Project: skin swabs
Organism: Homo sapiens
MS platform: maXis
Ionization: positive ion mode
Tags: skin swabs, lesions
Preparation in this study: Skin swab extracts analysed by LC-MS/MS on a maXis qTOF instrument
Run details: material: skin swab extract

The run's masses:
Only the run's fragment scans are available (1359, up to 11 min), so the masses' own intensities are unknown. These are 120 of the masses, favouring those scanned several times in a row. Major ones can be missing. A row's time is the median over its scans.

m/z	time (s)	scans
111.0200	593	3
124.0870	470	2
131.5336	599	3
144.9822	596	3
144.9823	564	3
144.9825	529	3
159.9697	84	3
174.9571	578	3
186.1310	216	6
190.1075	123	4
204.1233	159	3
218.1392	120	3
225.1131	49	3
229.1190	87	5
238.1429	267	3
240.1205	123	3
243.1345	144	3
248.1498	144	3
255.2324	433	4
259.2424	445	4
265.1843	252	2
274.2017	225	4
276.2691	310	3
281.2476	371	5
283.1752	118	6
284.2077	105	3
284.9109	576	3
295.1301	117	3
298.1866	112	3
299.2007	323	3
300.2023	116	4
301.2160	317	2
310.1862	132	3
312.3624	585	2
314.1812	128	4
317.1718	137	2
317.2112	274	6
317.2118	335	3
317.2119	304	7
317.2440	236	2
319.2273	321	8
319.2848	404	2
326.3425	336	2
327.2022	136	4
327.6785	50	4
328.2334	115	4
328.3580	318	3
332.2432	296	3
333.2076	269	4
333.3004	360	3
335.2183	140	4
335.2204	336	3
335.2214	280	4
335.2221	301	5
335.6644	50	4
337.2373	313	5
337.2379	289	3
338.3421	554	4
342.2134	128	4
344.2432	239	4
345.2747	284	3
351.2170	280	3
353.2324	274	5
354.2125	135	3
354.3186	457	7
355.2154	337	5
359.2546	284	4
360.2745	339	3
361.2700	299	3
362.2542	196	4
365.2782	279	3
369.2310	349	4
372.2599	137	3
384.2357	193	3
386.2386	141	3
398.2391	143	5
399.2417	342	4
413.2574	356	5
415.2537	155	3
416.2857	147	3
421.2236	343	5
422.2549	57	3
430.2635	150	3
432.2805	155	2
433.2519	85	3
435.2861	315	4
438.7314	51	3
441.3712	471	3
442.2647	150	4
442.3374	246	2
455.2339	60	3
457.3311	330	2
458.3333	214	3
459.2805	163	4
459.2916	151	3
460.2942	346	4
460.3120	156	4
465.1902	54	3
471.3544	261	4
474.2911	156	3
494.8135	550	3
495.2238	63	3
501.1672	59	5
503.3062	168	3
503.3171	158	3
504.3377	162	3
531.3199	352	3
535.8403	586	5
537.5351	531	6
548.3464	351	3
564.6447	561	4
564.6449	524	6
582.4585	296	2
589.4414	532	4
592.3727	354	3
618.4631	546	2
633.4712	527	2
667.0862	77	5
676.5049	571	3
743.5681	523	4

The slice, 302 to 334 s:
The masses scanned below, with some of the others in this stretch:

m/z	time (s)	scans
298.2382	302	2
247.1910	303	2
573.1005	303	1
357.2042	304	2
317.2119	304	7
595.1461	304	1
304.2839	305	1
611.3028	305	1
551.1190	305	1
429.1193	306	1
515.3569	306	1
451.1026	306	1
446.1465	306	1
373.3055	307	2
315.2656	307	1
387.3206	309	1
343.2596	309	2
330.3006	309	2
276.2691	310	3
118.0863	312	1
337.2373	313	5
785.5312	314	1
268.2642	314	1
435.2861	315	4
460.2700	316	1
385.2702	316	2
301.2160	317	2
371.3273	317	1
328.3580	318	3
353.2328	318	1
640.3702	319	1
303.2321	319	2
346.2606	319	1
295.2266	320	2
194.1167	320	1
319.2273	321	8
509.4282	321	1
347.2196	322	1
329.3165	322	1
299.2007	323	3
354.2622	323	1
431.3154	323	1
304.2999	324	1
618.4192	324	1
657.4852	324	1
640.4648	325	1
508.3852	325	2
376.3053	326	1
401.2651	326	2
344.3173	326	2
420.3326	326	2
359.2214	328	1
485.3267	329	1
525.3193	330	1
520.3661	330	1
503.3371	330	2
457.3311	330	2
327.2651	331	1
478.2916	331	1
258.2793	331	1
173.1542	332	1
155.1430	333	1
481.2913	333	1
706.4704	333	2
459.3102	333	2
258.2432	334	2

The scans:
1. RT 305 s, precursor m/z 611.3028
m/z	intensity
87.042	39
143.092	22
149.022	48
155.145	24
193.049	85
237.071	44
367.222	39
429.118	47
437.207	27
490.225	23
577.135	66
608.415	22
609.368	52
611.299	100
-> Small ions: 87.042 C4H7O2+.

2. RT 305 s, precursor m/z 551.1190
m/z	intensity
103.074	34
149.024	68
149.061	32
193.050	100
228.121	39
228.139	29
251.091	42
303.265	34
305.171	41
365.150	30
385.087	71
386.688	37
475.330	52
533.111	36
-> Ion formula C28H23O12+; adduct and structure open. This scan alone may not settle the call. Some main peaks are unassigned, so the spectrum may be mixed.

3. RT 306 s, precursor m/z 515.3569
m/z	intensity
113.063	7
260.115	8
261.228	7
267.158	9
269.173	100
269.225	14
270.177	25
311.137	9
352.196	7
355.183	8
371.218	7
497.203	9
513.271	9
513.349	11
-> Tentatively the lipid MG 10:0 (C13H26O4, [2M+Na]+). Another ion of the same compound would help confirm this.

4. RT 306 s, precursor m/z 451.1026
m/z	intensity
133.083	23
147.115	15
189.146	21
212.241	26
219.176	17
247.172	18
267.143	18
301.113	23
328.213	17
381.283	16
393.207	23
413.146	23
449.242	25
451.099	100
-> Tentative composition C22H20NaO9+. Another ion of the same compound would help confirm this. Some main peaks are unassigned, so the spectrum may be mixed.

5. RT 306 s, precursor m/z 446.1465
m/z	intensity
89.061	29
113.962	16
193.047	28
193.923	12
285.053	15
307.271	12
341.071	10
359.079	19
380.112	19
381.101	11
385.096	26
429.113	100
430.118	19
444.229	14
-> [M+NH4]+ of C22H20O9; a weak lead is O=C1OCCOCCOC(=O)c2ccc(cc2)C(=O)OCCOC(=O)c2ccc1cc2 or something close to it. This scan alone may not settle the call.
Structure candidates for C22H20O9 [M+NH4]+, most likely first:
  O=C1OCCOCCOC(=O)c2ccc(cc2)C(=O)OCCOC(=O)c2ccc1cc2 (0.32)
  O=C1OCCOCCOC(=O)c2cccc(c2)C(=O)OCCOC(=O)c2cccc1c2 (0.18)
  something else (0.50)
Peak assignments:
  429.113 C22H21O9+
  385.096 C20H17O8+
  381.101 C21H17O7+
  380.112 C21H18NO6+
  193.047 C10H9O4+
  89.061 C4H9O2+

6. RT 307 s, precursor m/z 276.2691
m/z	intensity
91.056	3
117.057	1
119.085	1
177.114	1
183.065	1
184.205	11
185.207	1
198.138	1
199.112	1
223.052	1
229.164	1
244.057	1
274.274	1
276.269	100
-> Tentative composition C19H34N+. Likely class: Benzene and substituted derivatives. This scan alone may not settle the call.
Peak assignments:
  276.269 C19H34N+ precursor
  184.205 C12H26N+
  119.085 C9H11+
  91.056 C7H7+

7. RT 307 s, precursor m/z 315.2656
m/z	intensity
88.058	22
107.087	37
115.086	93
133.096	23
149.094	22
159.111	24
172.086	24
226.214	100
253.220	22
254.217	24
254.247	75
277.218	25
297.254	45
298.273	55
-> Tentative composition C17H35N2O3+. This spectrum alone may not be enough to confirm it.
Structure candidates for C17H34N2O3 [M+H]+, most likely first:
  2-[3-(decanoylamino)propyl-dimethylazaniumyl]acetate, CCCCCCCCCC(=O)NCCC[N+](C)(C)CC(=O)[O-] (0.34)
  something else (0.66)
Peak assignments:
  297.254 C17H33N2O2+
  254.247 C16H32NO+
  226.214 C14H28NO+
  149.094 C10H13O+
  133.096 C5H13N2O2+
  115.086 C5H11N2O+
  107.087 C8H11+

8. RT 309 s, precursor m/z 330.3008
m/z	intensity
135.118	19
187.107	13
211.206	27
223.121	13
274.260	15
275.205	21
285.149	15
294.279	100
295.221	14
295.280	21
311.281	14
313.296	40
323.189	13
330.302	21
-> Tentative composition C19H40NO3+.
Peak assignments:
  330.302 C19H40NO3+ precursor
  294.279 C19H36NO+
  211.206 C14H27O+
  135.118 C10H15+

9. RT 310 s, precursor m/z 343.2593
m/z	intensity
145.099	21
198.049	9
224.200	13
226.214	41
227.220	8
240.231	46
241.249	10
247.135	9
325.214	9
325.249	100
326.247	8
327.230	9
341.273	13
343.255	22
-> Ion C18H35N2O4+, likely [M+H]+ of C18H34N2O4; structure open. Likely class: Carboxylic acids and derivatives. This scan alone may not settle the call.
Peak assignments:
  343.255 C18H35N2O4+ precursor
  327.230 C17H31N2O4+
  325.249 C18H33N2O3+
  240.231 C15H30NO+
  226.214 C14H28NO+
  224.200 C14H26NO+

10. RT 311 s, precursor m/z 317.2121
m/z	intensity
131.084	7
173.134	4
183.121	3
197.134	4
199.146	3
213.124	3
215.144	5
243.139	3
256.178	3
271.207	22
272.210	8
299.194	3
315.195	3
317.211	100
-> Ion C20H29O3+, likely [M+H]+ of C20H28O3; structure open.
Peak assignments:
  317.211 C20H29O3+ precursor
  271.207 C19H27O+
  243.139 C16H19O2+
  215.144 C15H19O+
  199.146 C15H19+
  197.134 C15H17+
  173.134 C13H17+
  131.084 C10H11+

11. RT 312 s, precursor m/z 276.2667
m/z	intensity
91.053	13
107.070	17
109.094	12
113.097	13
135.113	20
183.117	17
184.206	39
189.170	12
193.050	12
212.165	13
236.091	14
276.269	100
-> Tentative composition C19H34N+. This scan alone may not settle the call.

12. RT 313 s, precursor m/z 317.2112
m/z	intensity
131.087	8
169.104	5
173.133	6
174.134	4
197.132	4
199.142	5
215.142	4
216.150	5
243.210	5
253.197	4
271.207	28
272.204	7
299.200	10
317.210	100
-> Ion C20H29O3+, likely [M+H]+ of C20H28O3; structure open.
Peak assignments:
  317.210 C20H29O3+ precursor
  299.200 C20H27O2+
  271.207 C19H27O+
  253.197 C19H25+
  243.210 C18H27+
  215.142 C15H19O+
  197.132 C15H17+
  173.133 C13H17+

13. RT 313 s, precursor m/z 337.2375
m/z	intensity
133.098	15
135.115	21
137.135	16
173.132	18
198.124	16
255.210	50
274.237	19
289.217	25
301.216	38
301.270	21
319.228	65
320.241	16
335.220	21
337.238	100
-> Ion formula C20H33O4+; adduct and structure open.

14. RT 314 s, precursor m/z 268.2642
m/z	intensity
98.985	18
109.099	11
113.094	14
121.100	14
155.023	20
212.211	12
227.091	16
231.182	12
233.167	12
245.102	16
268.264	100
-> Tentative composition C17H34NO+. Another ion of the same compound would help confirm this.

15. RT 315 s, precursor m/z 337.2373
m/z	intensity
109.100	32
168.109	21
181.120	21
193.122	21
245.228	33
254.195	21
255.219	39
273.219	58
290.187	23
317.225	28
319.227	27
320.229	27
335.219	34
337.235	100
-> Ion formula C20H33O4+; adduct and structure open.

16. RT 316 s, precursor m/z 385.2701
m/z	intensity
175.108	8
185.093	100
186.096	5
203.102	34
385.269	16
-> Tentative formulas, best first: C20H37N2O5+ 0.76. The first would be C20H36N2O5 as [M+H]+. Under C20H37N2O5+: fragment formulas: 203.102 C8H15N2O4+, 185.093 C8H13N2O3+, 175.108 C7H15N2O3+.

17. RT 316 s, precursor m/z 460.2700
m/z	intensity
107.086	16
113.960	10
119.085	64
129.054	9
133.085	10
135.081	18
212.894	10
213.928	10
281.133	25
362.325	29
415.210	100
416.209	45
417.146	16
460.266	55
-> Neutral losses: C2H7N to 415.210. Small ions: 107.086 C8H11+.

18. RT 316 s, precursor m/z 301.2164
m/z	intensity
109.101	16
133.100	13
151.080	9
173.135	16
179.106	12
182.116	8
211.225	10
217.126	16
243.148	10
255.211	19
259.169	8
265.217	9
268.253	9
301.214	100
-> Ion formula C20H29O2+; adduct and structure open.

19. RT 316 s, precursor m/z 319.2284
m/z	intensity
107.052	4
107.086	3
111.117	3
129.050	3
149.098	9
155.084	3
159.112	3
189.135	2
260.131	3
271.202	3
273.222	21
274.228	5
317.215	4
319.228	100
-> Ion C20H31O3+, likely [M+H]+ of C20H30O3; structure open.
Peak assignments:
  319.228 C20H31O3+ precursor
  273.222 C19H29O+
  155.084 C12H11+
  149.098 C10H13O+
  111.117 C8H15+
  107.086 C8H11+

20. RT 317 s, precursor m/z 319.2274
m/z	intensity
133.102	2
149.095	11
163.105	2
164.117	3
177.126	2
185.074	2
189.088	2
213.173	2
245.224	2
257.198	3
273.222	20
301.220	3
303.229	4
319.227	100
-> Ion C20H31O3+, likely [M+H]+ of C20H30O3; structure open.
Structure candidates for C20H30O3 [M+H]+, most likely first:
  Isosteviol, CC12CCC3C(CCC4C(C)(C(=O)O)CCCC34C)(CC1=O)C2 (0.25)
  Steviol, C=C1CC23CCC4C(C)(C(=O)O)CCCC4(C)C2CCC1(O)C3 (0.08)
  something else (0.67)
Peak assignments:
  319.227 C20H31O3+ precursor
  273.222 C19H29O+
  245.224 C18H29+
  177.126 C12H17O+
  149.095 C10H13O+
  133.102 C10H13+

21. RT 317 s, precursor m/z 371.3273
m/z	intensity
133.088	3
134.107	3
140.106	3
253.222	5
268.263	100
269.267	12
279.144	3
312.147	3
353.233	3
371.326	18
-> Ion formula C21H43N2O3+; adduct and structure open. This scan alone may not settle the call.
Peak assignments:
  371.326 C21H43N2O3+ precursor
  268.263 C17H34NO+

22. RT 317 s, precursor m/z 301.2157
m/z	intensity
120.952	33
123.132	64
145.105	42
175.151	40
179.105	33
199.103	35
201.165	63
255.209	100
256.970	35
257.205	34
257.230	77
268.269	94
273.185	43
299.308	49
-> Neutral losses: C2H4 to 273.185, CH2O2 to 255.209.

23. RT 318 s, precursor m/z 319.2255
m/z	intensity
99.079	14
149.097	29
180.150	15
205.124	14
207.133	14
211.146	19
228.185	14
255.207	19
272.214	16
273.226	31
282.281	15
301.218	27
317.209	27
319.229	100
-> Ion C20H31O3+, likely [M+H]+ of C20H30O3; structure open.

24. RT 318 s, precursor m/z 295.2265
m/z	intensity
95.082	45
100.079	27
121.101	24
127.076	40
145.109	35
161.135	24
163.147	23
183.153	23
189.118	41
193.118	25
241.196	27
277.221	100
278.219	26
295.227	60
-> Ion formula C18H31O3+; adduct and structure open. Some main peaks are unassigned, so the spectrum may be mixed.

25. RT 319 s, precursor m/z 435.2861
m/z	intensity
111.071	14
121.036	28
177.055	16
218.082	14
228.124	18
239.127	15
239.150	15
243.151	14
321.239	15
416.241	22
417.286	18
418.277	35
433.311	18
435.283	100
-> Tentative composition C27H40NaO3+. Another ion of the same compound would help confirm this. Some main peaks are unassigned, so the spectrum may be mixed.

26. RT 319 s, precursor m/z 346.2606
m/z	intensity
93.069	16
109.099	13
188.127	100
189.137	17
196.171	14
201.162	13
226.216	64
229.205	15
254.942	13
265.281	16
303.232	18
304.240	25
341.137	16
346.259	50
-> Tentative formulas, best first: C18H36NO5+ 0.21.

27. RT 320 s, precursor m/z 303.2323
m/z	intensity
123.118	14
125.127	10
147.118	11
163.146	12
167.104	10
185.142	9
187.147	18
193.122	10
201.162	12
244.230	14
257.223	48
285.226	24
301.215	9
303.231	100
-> Ion formula C20H31O2+; adduct and structure open.

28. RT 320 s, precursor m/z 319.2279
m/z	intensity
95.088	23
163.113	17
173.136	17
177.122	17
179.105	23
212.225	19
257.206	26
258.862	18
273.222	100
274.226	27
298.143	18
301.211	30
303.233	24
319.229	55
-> Tentative composition C20H31O3+. Some main peaks are unassigned, so the spectrum may be mixed.

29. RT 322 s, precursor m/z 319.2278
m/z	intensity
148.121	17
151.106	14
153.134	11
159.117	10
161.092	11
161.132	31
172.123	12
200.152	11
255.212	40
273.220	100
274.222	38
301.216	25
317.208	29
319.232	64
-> Neutral losses: H2O to 301.216, CH2O2 to 273.220, CH2O2 + H2O to 255.212.

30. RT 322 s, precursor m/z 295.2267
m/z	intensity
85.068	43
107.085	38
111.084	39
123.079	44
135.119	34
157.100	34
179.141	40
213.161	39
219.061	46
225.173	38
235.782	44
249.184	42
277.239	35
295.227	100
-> Tentative composition C18H31O3+.

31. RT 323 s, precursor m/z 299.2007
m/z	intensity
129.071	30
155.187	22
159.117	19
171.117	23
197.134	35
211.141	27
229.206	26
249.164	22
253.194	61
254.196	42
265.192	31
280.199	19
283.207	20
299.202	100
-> Tentative composition C20H27O2+.

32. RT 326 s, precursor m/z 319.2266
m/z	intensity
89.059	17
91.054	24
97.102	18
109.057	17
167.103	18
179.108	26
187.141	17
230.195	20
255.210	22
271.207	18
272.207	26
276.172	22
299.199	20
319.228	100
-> Tentative composition C20H31O3+.

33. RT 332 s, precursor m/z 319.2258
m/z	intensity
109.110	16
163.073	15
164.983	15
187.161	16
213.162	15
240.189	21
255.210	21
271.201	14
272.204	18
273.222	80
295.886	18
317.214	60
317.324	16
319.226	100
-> Ion C20H31O3+, likely [M+H]+ of C20H30O3; structure open.

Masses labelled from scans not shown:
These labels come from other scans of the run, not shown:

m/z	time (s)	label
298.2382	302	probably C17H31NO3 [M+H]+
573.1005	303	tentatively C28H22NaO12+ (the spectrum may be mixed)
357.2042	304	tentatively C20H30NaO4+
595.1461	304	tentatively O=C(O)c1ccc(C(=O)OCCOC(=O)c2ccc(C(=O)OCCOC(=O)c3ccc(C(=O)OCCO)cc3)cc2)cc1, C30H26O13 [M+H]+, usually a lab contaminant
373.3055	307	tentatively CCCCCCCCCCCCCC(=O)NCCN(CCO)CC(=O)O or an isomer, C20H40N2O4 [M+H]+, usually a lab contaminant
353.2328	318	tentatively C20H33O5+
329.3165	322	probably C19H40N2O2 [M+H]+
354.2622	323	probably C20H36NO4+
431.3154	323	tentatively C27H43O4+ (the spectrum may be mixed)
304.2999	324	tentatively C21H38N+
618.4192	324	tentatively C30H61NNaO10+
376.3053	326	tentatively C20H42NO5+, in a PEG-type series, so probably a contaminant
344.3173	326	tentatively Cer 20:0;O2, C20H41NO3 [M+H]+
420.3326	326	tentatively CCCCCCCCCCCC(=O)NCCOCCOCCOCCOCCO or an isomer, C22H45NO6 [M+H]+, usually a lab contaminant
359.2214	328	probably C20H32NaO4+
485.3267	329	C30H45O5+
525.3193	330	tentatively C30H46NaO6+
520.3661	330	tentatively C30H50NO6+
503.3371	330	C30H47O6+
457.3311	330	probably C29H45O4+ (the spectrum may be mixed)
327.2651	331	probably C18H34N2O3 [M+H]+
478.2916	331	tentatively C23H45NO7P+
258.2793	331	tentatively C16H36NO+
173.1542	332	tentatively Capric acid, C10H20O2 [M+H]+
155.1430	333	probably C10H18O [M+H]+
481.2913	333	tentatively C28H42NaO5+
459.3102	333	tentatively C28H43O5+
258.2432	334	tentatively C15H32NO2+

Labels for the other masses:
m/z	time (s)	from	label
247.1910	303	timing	probably [M+H]+ of the molecule that gives 515.3569 (tentatively MG 10:0)
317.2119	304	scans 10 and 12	probably C20H28O3 [M+H]+
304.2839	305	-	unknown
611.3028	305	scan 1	unknown
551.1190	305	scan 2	probably C28H23O12+ (the spectrum may be mixed)
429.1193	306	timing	probably [M+H]+ of the molecule that gives 446.1465 (C22H20O9), usually a lab contaminant
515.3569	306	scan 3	tentatively MG 10:0, C13H26O4 [2M+Na]+
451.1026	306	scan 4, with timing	probably [M+Na]+ of the molecule that gives 446.1465 (C22H20O9), usually a lab contaminant
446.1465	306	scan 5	tentatively O=C1OCCOCCOC(=O)c2ccc(cc2)C(=O)OCCOC(=O)c2ccc1cc2 or an isomer, C22H20O9 [M+NH4]+, usually a lab contaminant
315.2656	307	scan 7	tentatively C17H35N2O3+
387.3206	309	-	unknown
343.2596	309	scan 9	probably C18H34N2O4 [M+H]+
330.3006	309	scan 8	tentatively C19H40NO3+
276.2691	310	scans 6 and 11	tentatively C19H34N+
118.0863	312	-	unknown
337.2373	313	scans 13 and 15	probably C20H33O4+
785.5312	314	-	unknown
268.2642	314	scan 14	tentatively C17H34NO+
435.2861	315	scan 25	tentatively C27H40NaO3+ (the spectrum may be mixed)
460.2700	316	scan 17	unknown
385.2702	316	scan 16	unknown
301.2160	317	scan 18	probably C20H29O2+
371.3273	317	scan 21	probably C21H43N2O3+
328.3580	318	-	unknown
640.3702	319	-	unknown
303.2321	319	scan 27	probably C20H31O2+
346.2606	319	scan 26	unknown
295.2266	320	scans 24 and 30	probably C18H31O3+ (the spectrum may be mixed)
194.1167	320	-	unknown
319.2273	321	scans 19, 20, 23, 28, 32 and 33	probably C20H30O3 [M+H]+
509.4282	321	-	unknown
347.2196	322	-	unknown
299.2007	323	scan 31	tentatively C20H27O2+
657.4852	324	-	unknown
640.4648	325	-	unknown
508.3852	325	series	likely an ethoxylated polymer, in a series 44.026 Da apart in neutral mass
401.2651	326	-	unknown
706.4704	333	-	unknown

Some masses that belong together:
- At 306 s, 2 masses probably come from one molecule, tentatively MG 10:0 (C13H26O4): 515.3569 [2M+Na]+ and 247.1910 [M+H]+.
- At 306 s, 3 masses probably come from one molecule, tentatively O=C1OCCOCCOC(=O)c2ccc(cc2)C(=O)OCCOC(=O)c2ccc1cc2 or an isomer (C22H20O9), usually a lab contaminant: 446.1465 [M+NH4]+, 429.1193 [M+H]+ and 451.1026 [M+Na]+.